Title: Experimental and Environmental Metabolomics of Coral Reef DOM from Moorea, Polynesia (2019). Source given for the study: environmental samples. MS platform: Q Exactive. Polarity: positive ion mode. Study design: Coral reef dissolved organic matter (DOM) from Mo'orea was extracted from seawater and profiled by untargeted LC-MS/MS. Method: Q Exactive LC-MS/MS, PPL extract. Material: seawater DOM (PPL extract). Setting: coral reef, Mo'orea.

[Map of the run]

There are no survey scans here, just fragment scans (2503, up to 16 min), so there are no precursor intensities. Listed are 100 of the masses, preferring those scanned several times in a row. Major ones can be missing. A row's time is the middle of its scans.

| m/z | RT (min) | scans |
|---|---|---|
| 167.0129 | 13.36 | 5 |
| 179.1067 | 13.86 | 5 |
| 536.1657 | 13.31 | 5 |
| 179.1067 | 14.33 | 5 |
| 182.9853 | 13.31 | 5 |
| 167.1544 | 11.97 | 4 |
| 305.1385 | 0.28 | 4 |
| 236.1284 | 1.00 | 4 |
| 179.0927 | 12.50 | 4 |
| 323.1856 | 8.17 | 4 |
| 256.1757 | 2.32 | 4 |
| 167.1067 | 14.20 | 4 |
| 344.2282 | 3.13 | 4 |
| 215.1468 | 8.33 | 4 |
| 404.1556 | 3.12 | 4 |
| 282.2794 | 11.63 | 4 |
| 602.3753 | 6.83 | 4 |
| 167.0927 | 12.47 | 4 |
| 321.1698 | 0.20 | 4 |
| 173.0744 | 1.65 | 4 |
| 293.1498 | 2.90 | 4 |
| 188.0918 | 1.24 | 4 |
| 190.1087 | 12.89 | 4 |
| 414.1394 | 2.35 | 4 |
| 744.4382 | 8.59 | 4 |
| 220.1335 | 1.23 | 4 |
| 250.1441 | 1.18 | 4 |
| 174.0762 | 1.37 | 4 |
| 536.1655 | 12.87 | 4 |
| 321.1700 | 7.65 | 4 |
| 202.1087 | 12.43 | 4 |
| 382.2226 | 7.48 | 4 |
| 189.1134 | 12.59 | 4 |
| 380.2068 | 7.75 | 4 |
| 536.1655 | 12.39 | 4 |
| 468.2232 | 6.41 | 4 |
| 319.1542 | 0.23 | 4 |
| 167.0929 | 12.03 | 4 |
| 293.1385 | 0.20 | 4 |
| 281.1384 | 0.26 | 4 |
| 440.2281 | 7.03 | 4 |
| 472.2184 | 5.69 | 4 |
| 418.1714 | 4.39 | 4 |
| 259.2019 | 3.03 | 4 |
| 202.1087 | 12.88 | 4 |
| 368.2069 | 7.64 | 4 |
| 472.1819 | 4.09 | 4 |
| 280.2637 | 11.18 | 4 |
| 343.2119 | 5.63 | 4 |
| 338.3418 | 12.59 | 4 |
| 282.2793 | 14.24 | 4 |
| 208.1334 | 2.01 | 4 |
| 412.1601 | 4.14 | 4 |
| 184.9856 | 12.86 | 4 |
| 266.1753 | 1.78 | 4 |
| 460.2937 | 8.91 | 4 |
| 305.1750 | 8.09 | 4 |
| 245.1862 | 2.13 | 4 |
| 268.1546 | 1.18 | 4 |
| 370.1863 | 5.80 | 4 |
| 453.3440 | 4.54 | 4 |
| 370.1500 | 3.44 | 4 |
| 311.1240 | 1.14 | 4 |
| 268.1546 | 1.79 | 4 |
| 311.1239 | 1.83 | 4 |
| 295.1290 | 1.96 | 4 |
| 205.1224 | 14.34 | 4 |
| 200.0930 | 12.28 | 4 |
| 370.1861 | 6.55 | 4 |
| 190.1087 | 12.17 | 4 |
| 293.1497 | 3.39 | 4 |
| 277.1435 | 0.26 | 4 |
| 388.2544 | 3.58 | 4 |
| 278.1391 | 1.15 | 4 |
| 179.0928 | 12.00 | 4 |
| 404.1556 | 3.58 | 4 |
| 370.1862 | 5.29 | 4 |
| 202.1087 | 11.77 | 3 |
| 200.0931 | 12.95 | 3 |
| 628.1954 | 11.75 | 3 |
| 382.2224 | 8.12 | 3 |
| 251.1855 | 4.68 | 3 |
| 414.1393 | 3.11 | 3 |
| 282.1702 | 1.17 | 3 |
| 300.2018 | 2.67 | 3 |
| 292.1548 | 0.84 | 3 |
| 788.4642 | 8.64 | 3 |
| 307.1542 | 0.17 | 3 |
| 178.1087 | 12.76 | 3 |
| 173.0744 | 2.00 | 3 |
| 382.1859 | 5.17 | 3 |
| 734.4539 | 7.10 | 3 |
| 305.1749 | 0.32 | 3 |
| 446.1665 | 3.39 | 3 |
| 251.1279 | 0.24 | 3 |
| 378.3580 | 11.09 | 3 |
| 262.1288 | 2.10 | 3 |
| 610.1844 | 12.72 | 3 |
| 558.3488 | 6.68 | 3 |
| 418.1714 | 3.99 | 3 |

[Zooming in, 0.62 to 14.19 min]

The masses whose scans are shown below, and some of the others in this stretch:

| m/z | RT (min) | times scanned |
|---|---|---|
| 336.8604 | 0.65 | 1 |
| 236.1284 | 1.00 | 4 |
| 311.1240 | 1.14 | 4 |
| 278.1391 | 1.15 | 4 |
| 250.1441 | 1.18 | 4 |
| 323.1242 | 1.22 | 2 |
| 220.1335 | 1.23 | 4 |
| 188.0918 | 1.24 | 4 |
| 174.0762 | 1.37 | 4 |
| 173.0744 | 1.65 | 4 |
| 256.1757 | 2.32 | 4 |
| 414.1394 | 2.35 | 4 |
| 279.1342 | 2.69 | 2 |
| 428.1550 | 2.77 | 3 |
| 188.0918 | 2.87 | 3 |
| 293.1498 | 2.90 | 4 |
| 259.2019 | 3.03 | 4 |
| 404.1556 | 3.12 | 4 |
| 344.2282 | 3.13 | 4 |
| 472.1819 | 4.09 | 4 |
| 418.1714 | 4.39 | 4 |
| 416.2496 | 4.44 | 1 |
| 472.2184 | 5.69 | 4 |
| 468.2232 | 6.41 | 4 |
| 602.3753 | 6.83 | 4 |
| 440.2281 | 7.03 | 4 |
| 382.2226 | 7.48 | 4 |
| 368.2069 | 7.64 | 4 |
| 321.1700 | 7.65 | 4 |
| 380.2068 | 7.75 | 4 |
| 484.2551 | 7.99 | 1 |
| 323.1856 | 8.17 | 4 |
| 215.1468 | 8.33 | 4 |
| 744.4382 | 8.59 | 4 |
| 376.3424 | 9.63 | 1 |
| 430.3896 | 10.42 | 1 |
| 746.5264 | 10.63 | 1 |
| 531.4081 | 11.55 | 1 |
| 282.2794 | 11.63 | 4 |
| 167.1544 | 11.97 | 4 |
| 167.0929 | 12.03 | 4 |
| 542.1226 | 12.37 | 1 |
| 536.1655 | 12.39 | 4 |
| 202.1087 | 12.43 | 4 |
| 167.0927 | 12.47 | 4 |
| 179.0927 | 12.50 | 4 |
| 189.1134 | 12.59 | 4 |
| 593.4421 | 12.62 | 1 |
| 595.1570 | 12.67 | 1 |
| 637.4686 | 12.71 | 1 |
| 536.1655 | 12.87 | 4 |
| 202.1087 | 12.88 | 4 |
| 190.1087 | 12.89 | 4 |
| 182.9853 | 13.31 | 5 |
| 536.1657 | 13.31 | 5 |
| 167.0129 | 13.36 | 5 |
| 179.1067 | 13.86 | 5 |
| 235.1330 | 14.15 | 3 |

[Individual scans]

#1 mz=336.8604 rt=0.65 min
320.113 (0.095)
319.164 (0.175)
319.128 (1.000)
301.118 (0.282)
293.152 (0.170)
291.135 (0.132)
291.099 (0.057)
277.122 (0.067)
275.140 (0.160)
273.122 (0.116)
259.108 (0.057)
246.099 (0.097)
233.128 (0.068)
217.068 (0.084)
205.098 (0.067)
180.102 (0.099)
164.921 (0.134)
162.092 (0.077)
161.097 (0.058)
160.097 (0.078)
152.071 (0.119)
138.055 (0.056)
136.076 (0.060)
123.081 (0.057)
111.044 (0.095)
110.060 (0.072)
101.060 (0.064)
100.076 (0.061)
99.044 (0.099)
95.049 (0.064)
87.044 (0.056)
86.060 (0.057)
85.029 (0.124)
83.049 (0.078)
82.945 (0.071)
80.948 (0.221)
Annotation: Likely inorganic or metal-containing ion. A better scan would help confirm this. Estimated probability 0.78.

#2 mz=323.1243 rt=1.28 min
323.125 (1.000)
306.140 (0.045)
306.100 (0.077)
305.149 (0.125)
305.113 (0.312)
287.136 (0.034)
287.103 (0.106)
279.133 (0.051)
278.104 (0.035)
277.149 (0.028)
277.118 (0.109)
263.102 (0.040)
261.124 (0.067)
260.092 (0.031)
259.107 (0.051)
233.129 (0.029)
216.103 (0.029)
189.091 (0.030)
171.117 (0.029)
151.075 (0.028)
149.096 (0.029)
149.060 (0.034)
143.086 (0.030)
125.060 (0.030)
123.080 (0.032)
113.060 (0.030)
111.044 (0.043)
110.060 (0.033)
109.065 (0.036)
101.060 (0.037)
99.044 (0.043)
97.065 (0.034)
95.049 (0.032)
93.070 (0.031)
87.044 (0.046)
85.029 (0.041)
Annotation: Composition C15H19N2O6+; not identified further. Estimated probability 1.00.
Fragment ions:
323.125 = C15H19N2O6+ precursor
305.113 = C15H17N2O5+
287.103 = C15H15N2O4+
278.104 = C14H16NO5+
277.118 = C14H17N2O4+
263.102 = C13H15N2O4+
261.124 = C14H17N2O3+
260.092 = C14H14NO4+
259.107 = C14H15N2O3+
233.129 = C13H17N2O2+
216.103 = C13H14NO2+
189.091 = C12H13O2+
171.117 = C13H15+
151.075 = C9H11O2+
149.096 = C10H13O+
149.060 = C9H9O2+
143.086 = C11H11+
125.060 = C7H9O2+
123.080 = C8H11O+
113.060 = C6H9O2+
111.044 = C6H7O2+
110.060 = C6H8NO+
109.065 = C7H9O+
101.060 = C5H9O2+
99.044 = C5H7O2+
97.065 = C6H9O+
95.049 = C6H7O+
93.070 = C7H9+
87.044 = C4H7O2+
85.029 = C4H5O2+

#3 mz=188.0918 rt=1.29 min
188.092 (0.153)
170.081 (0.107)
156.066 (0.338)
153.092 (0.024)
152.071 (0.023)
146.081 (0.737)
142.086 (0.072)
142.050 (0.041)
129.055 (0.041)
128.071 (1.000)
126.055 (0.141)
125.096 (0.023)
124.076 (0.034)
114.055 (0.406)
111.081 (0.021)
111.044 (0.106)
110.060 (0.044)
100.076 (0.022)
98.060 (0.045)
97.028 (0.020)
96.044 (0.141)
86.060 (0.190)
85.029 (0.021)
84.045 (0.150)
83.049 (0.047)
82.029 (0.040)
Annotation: Composition C8H14NO4+; not identified further. Estimated probability 1.00. Likely class: Organooxygen compounds.
Fragment ions:
188.092 = C8H14NO4+ precursor
170.081 = C8H12NO3+
156.066 = C7H10NO3+
146.081 = C6H12NO3+
142.086 = C7H12NO2+
142.050 = C6H8NO3+
129.055 = C6H9O3+
128.071 = C6H10NO2+
126.055 = C6H8NO2+
114.055 = C5H8NO2+
111.044 = C6H7O2+
110.060 = C6H8NO+
98.060 = C5H8NO+
96.044 = C5H6NO+
86.060 = C4H8NO+
84.045 = C4H6NO+
83.049 = C5H7O+
82.029 = C4H4NO+

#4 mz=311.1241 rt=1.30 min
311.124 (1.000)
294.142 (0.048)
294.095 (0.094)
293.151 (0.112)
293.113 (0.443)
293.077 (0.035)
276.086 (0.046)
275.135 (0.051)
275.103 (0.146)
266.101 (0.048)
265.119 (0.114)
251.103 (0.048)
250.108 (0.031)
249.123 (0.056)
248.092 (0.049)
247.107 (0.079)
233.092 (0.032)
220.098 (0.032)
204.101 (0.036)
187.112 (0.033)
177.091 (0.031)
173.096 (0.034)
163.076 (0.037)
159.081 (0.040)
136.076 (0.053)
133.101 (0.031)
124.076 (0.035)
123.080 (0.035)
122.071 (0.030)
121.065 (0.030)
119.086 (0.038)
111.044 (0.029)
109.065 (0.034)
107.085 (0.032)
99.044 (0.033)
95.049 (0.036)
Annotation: Composition C14H19N2O6+; not identified further. Estimated probability 1.00.
Fragment ions:
311.124 = C14H19N2O6+ precursor
293.113 = C14H17N2O5+
276.086 = C14H14NO5+
275.103 = C14H15N2O4+
265.119 = C13H17N2O4+
251.103 = C12H15N2O4+
250.108 = C13H16NO4+
249.123 = C13H17N2O3+
248.092 = C13H14NO4+
247.107 = C13H15N2O3+
233.092 = C12H13N2O3+
220.098 = C12H14NO3+
204.101 = C12H14NO2+
187.112 = C13H15O+
177.091 = C11H13O2+
173.096 = C12H13O+
163.076 = C10H11O2+
159.081 = C11H11O+
136.076 = C8H10NO+
133.101 = C10H13+
124.076 = C7H10NO+
123.080 = C8H11O+
121.065 = C8H9O+
119.086 = C9H11+
111.044 = C6H7O2+
109.065 = C7H9O+
107.085 = C8H11+
99.044 = C5H7O2+
95.049 = C6H7O+

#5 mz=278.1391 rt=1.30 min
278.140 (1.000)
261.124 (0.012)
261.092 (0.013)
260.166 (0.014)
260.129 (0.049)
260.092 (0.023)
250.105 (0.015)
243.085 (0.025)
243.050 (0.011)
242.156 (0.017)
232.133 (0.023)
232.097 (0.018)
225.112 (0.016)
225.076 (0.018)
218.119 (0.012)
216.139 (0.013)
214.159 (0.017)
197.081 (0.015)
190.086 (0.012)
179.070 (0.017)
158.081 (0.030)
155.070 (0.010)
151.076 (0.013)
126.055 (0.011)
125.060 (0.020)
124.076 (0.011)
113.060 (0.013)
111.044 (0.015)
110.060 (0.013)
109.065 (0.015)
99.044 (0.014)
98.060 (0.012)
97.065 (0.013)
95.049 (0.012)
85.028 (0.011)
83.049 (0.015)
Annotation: Composition C15H20NO4+; not identified further. Estimated probability 1.00.
Fragment ions:
278.140 = C15H20NO4+ precursor
260.129 = C15H18NO3+
232.133 = C14H18NO2+
232.097 = C13H14NO3+
225.112 = C12H17O4+
218.119 = C13H16NO2+
216.139 = C14H18NO+
197.081 = C10H13O4+
190.086 = C11H12NO2+
179.070 = C10H11O3+
158.081 = C7H12NO3+
155.070 = C8H11O3+
151.076 = C9H11O2+
126.055 = C6H8NO2+
125.060 = C7H9O2+
124.076 = C7H10NO+
113.060 = C6H9O2+
111.044 = C6H7O2+
110.060 = C6H8NO+
109.065 = C7H9O+
99.044 = C5H7O2+
98.060 = C5H8NO+
97.065 = C6H9O+
95.049 = C6H7O+
85.028 = C4H5O2+
83.049 = C5H7O+

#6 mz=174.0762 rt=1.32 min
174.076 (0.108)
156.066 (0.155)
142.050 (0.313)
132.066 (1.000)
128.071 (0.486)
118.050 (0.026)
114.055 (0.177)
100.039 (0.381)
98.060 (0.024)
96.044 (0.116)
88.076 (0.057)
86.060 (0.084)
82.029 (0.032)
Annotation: Ion C7H12NO4+, likely [M+H]+ of C7H11NO4; structure open. Estimated probability 1.00. Likely class: Carboxylic acids and derivatives.
Fragment ions:
174.076 = C7H12NO4+ precursor
156.066 = C7H10NO3+
142.050 = C6H8NO3+
132.066 = C5H10NO3+
128.071 = C6H10NO2+
114.055 = C5H8NO2+
100.039 = C4H6NO2+
96.044 = C5H6NO+
88.076 = C4H10NO+
86.060 = C4H8NO+

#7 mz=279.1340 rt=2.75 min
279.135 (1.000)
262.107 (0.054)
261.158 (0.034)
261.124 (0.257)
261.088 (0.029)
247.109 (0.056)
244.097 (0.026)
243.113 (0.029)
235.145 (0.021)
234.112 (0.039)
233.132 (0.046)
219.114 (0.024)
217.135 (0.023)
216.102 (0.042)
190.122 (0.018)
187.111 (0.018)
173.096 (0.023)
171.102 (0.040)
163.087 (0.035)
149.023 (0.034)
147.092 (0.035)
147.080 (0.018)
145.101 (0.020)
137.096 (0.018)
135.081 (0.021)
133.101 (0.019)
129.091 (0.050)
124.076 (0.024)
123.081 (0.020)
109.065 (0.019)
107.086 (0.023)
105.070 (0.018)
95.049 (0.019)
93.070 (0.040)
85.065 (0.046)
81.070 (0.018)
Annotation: Best ion formula, uncertain: C14H19N2O4+. Estimated probability 0.88.
Fragment ions:
279.135 = C14H19N2O4+ precursor
262.107 = C14H16NO4+
261.124 = C14H17N2O3+
247.109 = C13H15N2O3+
244.097 = C14H14NO3+
243.113 = C14H15N2O2+
235.145 = C13H19N2O2+
234.112 = C13H16NO3+
219.114 = C12H15N2O2+
216.102 = C13H14NO2+
190.122 = C12H16NO+
173.096 = C12H13O+
171.102 = C9H15O3+
163.087 = C9H11N2O+
149.023 = C8H5O3+
147.092 = C9H11N2+
147.080 = C10H11O+
145.101 = C11H13+
137.096 = C9H13O+
135.081 = C9H11O+
133.101 = C10H13+
129.091 = C7H13O2+
124.076 = C7H10NO+
123.081 = C8H11O+
109.065 = C7H9O+
107.086 = C8H11+
105.070 = C8H9+
95.049 = C6H7O+
93.070 = C7H9+
85.065 = C5H9O+
81.070 = C6H9+

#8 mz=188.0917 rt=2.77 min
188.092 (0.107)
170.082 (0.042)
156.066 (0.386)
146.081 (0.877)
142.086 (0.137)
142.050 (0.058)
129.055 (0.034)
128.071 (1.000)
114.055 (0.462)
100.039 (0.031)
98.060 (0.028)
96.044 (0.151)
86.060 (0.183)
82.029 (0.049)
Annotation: Ion C8H14NO4+, likely [M+H]+ of C8H13NO4; structure open. Estimated probability 0.89.
Chance of each structure for C8H13NO4 [M+H]+:
0.09 methyl (2S,4R)-1-acetyl-4-hydroxypyrrolidine-2-carboxylate, COC(=O)C1CC(O)CN1C(C)=O
0.06 methyl (Z)-2-acetamido-4-methoxybut-2-enoate, COCC=C(NC(C)=O)C(=O)OC
0.85 none of these
Fragment ions:
188.092 = C8H14NO4+ precursor
170.082 = C8H12NO3+
156.066 = C7H10NO3+
146.081 = C6H12NO3+
142.086 = C7H12NO2+
142.050 = C6H8NO3+
128.071 = C6H10NO2+
114.055 = C5H8NO2+
96.044 = C5H6NO+
86.060 = C4H8NO+
82.029 = C4H4NO+

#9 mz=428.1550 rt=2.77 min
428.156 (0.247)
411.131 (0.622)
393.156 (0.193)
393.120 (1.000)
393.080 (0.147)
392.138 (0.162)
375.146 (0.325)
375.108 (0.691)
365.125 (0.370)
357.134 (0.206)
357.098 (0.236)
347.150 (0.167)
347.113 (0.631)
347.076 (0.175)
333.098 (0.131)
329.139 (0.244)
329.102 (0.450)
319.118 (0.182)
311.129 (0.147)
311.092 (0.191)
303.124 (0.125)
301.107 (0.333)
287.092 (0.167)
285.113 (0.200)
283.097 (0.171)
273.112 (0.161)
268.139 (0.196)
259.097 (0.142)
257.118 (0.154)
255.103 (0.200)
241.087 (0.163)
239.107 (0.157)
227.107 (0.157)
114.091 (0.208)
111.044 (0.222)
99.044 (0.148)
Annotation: Composition C19H26NO10+; not identified further. Estimated probability 0.99.
Fragment ions:
428.156 = C19H26NO10+ precursor
393.120 = C19H21O9+
375.108 = C19H19O8+
357.098 = C19H17O7+
347.113 = C18H19O7+
347.076 = C17H15O8+
333.098 = C17H17O7+
329.102 = C18H17O6+
319.118 = C17H19O6+
311.092 = C18H15O5+
303.124 = C17H19O5+
301.107 = C17H17O5+
287.092 = C16H15O5+
285.113 = C17H17O4+
283.097 = C17H15O4+
273.112 = C16H17O4+
259.097 = C15H15O4+
257.118 = C16H17O3+
255.103 = C16H15O3+
239.107 = C16H15O2+
227.107 = C15H15O2+
111.044 = C6H7O2+
99.044 = C5H7O2+

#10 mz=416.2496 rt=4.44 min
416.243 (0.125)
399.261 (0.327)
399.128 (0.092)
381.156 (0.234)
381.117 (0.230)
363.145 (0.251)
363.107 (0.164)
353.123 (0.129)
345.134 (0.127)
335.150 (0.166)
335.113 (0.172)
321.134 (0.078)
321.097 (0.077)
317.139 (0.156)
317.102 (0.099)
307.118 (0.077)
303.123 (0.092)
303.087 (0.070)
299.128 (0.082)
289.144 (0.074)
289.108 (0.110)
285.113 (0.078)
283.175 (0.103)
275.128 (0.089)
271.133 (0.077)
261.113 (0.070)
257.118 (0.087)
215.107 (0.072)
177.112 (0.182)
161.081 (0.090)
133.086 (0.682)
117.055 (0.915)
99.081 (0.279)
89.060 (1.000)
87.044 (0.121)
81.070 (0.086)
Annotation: Ion C17H38NO10+, likely [M+NH4]+ of C17H34O10; structure open. Estimated probability 0.93.
Chance of each structure for C17H34O10 [M+NH4]+:
0.10 O=C(O)CCOCCOCCOCCOCCOCCOCCOCCO
0.09 COC(=O)COCCOCCOCCOCCOCCOCCOCCO
0.81 none of these
Fragment ions:
283.175 = C12H27O7+
215.107 = C14H15O2+
177.112 = C8H17O4+
161.081 = C7H13O4+
133.086 = C6H13O3+
117.055 = C5H9O3+
99.081 = C6H11O+
89.060 = C4H9O2+
87.044 = C4H7O2+
81.070 = C6H9+

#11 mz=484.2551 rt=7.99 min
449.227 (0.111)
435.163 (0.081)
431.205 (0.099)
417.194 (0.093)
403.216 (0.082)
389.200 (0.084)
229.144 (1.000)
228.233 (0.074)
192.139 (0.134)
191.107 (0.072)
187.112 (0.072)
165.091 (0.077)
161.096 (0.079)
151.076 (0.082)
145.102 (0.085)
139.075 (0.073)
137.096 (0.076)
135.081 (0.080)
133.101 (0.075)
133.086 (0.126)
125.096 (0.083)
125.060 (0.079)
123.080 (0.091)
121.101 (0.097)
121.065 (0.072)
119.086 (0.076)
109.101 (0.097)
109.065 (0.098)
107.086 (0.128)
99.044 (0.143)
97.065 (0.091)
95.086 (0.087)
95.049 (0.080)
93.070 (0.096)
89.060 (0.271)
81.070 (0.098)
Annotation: Ion C24H38NO9+, likely [M+NH4]+ of C24H34O9; structure open. Estimated probability 0.96.
Fragment ions:
431.205 = C24H31O7+
229.144 = C12H21O4+
228.233 = C14H30NO+
192.139 = C12H18NO+
191.107 = C12H15O2+
187.112 = C13H15O+
165.091 = C10H13O2+
161.096 = C11H13O+
151.076 = C9H11O2+
145.102 = C11H13+
139.075 = C8H11O2+
137.096 = C9H13O+
135.081 = C9H11O+
133.101 = C10H13+
133.086 = C6H13O3+
125.096 = C8H13O+
125.060 = C7H9O2+
123.080 = C8H11O+
121.101 = C9H13+
121.065 = C8H9O+
119.086 = C9H11+
109.101 = C8H13+
109.065 = C7H9O+
107.086 = C8H11+
99.044 = C5H7O2+
97.065 = C6H9O+
95.086 = C7H11+
95.049 = C6H7O+
93.070 = C7H9+
89.060 = C4H9O2+
81.070 = C6H9+

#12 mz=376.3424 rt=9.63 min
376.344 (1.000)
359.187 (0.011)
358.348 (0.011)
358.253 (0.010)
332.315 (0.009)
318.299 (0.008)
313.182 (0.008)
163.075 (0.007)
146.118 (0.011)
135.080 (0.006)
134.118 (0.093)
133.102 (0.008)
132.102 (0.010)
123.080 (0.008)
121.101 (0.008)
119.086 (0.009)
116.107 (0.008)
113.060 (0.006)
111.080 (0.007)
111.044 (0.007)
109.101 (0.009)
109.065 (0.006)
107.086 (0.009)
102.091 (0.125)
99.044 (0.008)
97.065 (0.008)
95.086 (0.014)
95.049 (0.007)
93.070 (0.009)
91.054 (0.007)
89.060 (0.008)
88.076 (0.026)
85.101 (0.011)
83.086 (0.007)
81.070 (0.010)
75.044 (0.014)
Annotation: Ion C21H46NO4+, likely [M]+ of C21H46NO4; structure open. Estimated probability 0.95.
Chance of each structure for C21H46NO4 [M]+:
0.07 CCCCCCCCCCCCOCC(O)C[N+](C)(CCO)CCCO (in silico)
0.05 CCCCCCCCCCCCOCC(O)C[N+](CC)(CCO)CCO
0.88 none of these
Fragment ions:
376.344 = C21H46NO4+ precursor
332.315 = C19H42NO3+
318.299 = C18H40NO3+
146.118 = C7H16NO2+
135.080 = C9H11O+
134.118 = C6H16NO2+
133.102 = C10H13+
132.102 = C6H14NO2+
123.080 = C8H11O+
121.101 = C9H13+
119.086 = C9H11+
116.107 = C6H14NO+
113.060 = C6H9O2+
111.080 = C7H11O+
111.044 = C6H7O2+
109.101 = C8H13+
109.065 = C7H9O+
107.086 = C8H11+
102.091 = C5H12NO+
99.044 = C5H7O2+
97.065 = C6H9O+
95.086 = C7H11+
95.049 = C6H7O+
93.070 = C7H9+
91.054 = C7H7+
88.076 = C4H10NO+
85.101 = C6H13+
83.086 = C6H11+
81.070 = C6H9+
75.044 = C3H7O2+

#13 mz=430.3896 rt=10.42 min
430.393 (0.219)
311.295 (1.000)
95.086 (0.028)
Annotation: Composition C25H52NO4+; not identified further. Estimated probability 0.93. Likely class: Fatty Acyls.
Fragment ions:
430.393 = C25H52NO4+ precursor
311.295 = C20H39O2+

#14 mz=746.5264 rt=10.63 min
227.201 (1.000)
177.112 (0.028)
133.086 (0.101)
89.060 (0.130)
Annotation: Likely CCCCCCCCCCCC(=O)OCCOCCOCCOCCOCCOCCOCCOCCOCCOCCOCCOCCO or a close isomer (C36H72O14, [M+NH4]+). Estimated probability 0.70. Likely class: Fatty Acyls.
Fragment ions:
227.201 = C14H27O2+
133.086 = C6H13O3+
89.060 = C4H9O2+

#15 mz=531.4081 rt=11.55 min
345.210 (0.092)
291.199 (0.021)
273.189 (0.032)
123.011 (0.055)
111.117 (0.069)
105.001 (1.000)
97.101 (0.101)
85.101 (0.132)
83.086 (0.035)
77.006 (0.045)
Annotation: Ion C30H59O5S+, likely [M+H]+ of C30H58O5S; structure open. Estimated probability 0.98. Likely class: Carboxylic acids and derivatives.
Fragment ions:
345.210 = C18H33O4S+
123.011 = C3H7O3S+
111.117 = C8H15+
105.001 = C3H5O2S+
97.101 = C7H13+
85.101 = C6H13+
77.006 = C2H5OS+

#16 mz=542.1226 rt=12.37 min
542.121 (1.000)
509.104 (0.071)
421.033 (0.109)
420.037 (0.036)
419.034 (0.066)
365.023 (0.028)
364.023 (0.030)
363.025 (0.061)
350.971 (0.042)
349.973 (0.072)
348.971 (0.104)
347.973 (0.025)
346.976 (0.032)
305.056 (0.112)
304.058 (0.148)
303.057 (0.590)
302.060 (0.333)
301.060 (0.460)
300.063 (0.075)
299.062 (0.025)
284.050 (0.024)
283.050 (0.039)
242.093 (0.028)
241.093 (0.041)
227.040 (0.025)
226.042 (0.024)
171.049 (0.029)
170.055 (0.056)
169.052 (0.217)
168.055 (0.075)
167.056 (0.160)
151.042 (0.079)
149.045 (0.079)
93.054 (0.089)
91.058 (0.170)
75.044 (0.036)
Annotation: Fragments with one fitting formula: 168.055 C10H6N3+, 93.054 C3H9O3+, 75.044 C3H7O2+. Formula: undetermined. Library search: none.

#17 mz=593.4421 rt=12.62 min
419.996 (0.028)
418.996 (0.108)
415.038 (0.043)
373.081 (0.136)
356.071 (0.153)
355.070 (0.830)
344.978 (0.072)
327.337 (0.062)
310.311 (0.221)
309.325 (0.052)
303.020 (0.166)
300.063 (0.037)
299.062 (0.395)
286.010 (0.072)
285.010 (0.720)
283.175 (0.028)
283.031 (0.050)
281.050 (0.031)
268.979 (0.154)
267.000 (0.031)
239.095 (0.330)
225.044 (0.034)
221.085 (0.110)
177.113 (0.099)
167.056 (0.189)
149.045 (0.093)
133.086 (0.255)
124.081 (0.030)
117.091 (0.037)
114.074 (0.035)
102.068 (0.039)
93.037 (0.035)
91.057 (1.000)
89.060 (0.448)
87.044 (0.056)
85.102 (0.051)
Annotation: Fragments with one fitting formula: 133.086 C6H13O3+, 89.060 C4H9O2+, 87.044 C4H7O2+, 85.102 C6H13+. Formula: undetermined. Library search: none.

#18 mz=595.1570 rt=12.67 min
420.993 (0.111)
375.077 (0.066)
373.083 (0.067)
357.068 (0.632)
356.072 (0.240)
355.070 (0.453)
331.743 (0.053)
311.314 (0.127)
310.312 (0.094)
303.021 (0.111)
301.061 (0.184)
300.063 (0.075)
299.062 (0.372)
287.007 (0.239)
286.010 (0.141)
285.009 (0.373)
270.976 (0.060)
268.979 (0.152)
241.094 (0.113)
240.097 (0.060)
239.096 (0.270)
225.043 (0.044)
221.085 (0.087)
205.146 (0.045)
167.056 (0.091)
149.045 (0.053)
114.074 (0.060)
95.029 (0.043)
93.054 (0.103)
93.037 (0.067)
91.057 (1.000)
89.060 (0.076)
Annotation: Fragments with one fitting formula: 93.054 C3H9O3+, 89.060 C4H9O2+. Formula: undetermined. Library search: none.

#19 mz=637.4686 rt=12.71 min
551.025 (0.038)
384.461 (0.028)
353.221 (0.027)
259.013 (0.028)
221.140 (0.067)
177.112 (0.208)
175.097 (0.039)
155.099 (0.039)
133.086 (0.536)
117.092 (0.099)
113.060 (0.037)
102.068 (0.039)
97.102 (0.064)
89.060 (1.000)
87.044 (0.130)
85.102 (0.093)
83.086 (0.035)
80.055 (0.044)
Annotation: Ranked ion formulas (unconfirmed): C37H65O8+, score 0.75. The first would be C37H64O8 as [M+H]+. Under C37H65O8+: peaks explained: 117.092 C6H13O2+, 97.102 C7H13+, 87.044 C4H7O2+, 85.102 C6H13+. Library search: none.

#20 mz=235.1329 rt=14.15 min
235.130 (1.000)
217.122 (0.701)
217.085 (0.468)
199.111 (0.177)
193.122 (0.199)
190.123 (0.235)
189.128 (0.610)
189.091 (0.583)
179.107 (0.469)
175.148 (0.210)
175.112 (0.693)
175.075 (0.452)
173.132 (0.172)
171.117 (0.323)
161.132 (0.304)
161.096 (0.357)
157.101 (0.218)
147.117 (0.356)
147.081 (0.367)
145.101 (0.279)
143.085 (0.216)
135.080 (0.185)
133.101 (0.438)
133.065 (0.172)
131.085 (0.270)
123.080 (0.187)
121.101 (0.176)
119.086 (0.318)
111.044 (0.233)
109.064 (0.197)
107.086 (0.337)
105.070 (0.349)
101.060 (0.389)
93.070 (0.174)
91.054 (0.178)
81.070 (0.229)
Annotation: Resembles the [M+H-H2O]+ spectrum of artemisinin (CC1CCC2C(C)C(=O)OC3OC4(C)CCC1C32OO4, m/z 265.1434); the precursor differs by -CH2O. Ion formula C14H19O3+. Treat the relationship as a lead only.
Fragment ions:
217.122 = C14H17O2+
199.111 = C14H15O+
189.128 = C13H17O+
189.091 = C12H13O2+
179.107 = C11H15O2+
175.112 = C12H15O+
173.132 = C13H17+
171.117 = C13H15+
161.132 = C12H17+
161.096 = C11H13O+
157.101 = C12H13+
147.117 = C11H15+
147.081 = C10H11O+
145.101 = C11H13+
143.085 = C11H11+
135.080 = C9H11O+
133.101 = C10H13+
133.065 = C9H9O+
131.085 = C10H11+
123.080 = C8H11O+
121.101 = C9H13+
119.086 = C9H11+
109.064 = C7H9O+
107.086 = C8H11+
105.070 = C8H9+
93.070 = C7H9+
91.054 = C7H7+
81.070 = C6H9+

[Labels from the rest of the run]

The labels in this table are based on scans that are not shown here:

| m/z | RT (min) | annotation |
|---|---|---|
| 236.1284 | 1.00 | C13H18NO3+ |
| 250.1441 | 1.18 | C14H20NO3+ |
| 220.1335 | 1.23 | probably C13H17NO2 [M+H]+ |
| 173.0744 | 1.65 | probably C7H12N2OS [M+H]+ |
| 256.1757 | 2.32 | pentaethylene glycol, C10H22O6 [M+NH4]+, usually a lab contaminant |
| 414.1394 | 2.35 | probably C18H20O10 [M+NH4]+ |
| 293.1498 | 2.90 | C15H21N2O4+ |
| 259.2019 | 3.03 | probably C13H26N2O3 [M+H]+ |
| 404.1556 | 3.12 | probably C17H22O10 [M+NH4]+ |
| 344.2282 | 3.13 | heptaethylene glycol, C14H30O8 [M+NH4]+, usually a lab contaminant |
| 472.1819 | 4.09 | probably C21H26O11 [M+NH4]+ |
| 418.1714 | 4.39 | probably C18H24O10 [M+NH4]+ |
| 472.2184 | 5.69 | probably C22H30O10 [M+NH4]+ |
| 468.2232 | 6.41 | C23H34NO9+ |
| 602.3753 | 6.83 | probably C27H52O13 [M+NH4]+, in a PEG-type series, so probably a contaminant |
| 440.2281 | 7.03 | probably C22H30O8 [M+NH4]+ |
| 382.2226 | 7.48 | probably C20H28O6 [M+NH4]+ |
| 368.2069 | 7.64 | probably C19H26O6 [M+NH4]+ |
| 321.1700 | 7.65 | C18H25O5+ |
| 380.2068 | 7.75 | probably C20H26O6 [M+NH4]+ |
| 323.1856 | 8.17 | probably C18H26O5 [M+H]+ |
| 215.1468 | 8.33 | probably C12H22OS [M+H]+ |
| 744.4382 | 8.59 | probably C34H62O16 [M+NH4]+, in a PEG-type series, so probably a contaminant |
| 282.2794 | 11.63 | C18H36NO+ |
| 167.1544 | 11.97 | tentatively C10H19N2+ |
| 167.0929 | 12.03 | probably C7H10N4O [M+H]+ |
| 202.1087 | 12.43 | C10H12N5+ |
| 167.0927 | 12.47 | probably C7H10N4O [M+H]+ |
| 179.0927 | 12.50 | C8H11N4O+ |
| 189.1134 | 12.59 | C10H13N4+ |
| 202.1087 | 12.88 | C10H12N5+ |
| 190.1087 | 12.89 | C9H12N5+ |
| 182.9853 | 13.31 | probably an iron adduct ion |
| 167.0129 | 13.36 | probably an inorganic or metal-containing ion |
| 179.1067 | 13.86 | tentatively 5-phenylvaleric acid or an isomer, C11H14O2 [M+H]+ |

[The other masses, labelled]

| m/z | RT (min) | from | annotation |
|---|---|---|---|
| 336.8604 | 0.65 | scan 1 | probably an inorganic or metal-containing ion |
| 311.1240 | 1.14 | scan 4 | C14H19N2O6+ |
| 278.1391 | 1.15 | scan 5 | C15H20NO4+ |
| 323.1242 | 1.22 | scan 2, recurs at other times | C15H19N2O6+ (perhaps background, or a peak's tail) |
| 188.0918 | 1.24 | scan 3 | C8H14NO4+ |
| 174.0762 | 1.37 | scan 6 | probably C7H11NO4 [M+H]+ |
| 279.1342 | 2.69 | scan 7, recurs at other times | tentatively C14H19N2O4+ (perhaps background, or a peak's tail) |
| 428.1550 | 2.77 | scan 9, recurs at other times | C19H26NO10+ (perhaps background, or a peak's tail) |
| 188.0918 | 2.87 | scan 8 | probably C8H13NO4 [M+H]+ |
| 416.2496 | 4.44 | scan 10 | probably C17H34O10 [M+NH4]+, in a PEG-type series, so probably a contaminant |
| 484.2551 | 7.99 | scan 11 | probably C24H34O9 [M+NH4]+ |
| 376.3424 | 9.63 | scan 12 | probably C21H46NO4 [M]+ |
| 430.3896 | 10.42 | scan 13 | C25H52NO4+ |
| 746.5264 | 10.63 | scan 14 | likely CCCCCCCCCCCC(=O)OCCOCCOCCOCCOCCOCCOCCOCCOCCOCCOCCOCCO or an isomer, C36H72O14 [M+NH4]+, usually a lab contaminant |
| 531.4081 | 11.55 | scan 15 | probably C30H58O5S [M+H]+ |
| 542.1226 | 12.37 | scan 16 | not assigned |
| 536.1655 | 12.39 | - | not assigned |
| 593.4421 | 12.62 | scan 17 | not assigned |
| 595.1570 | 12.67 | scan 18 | not assigned |
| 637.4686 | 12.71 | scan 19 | not assigned |
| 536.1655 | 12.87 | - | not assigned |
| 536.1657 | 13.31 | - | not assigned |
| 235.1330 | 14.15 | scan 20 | C14H19O3+ |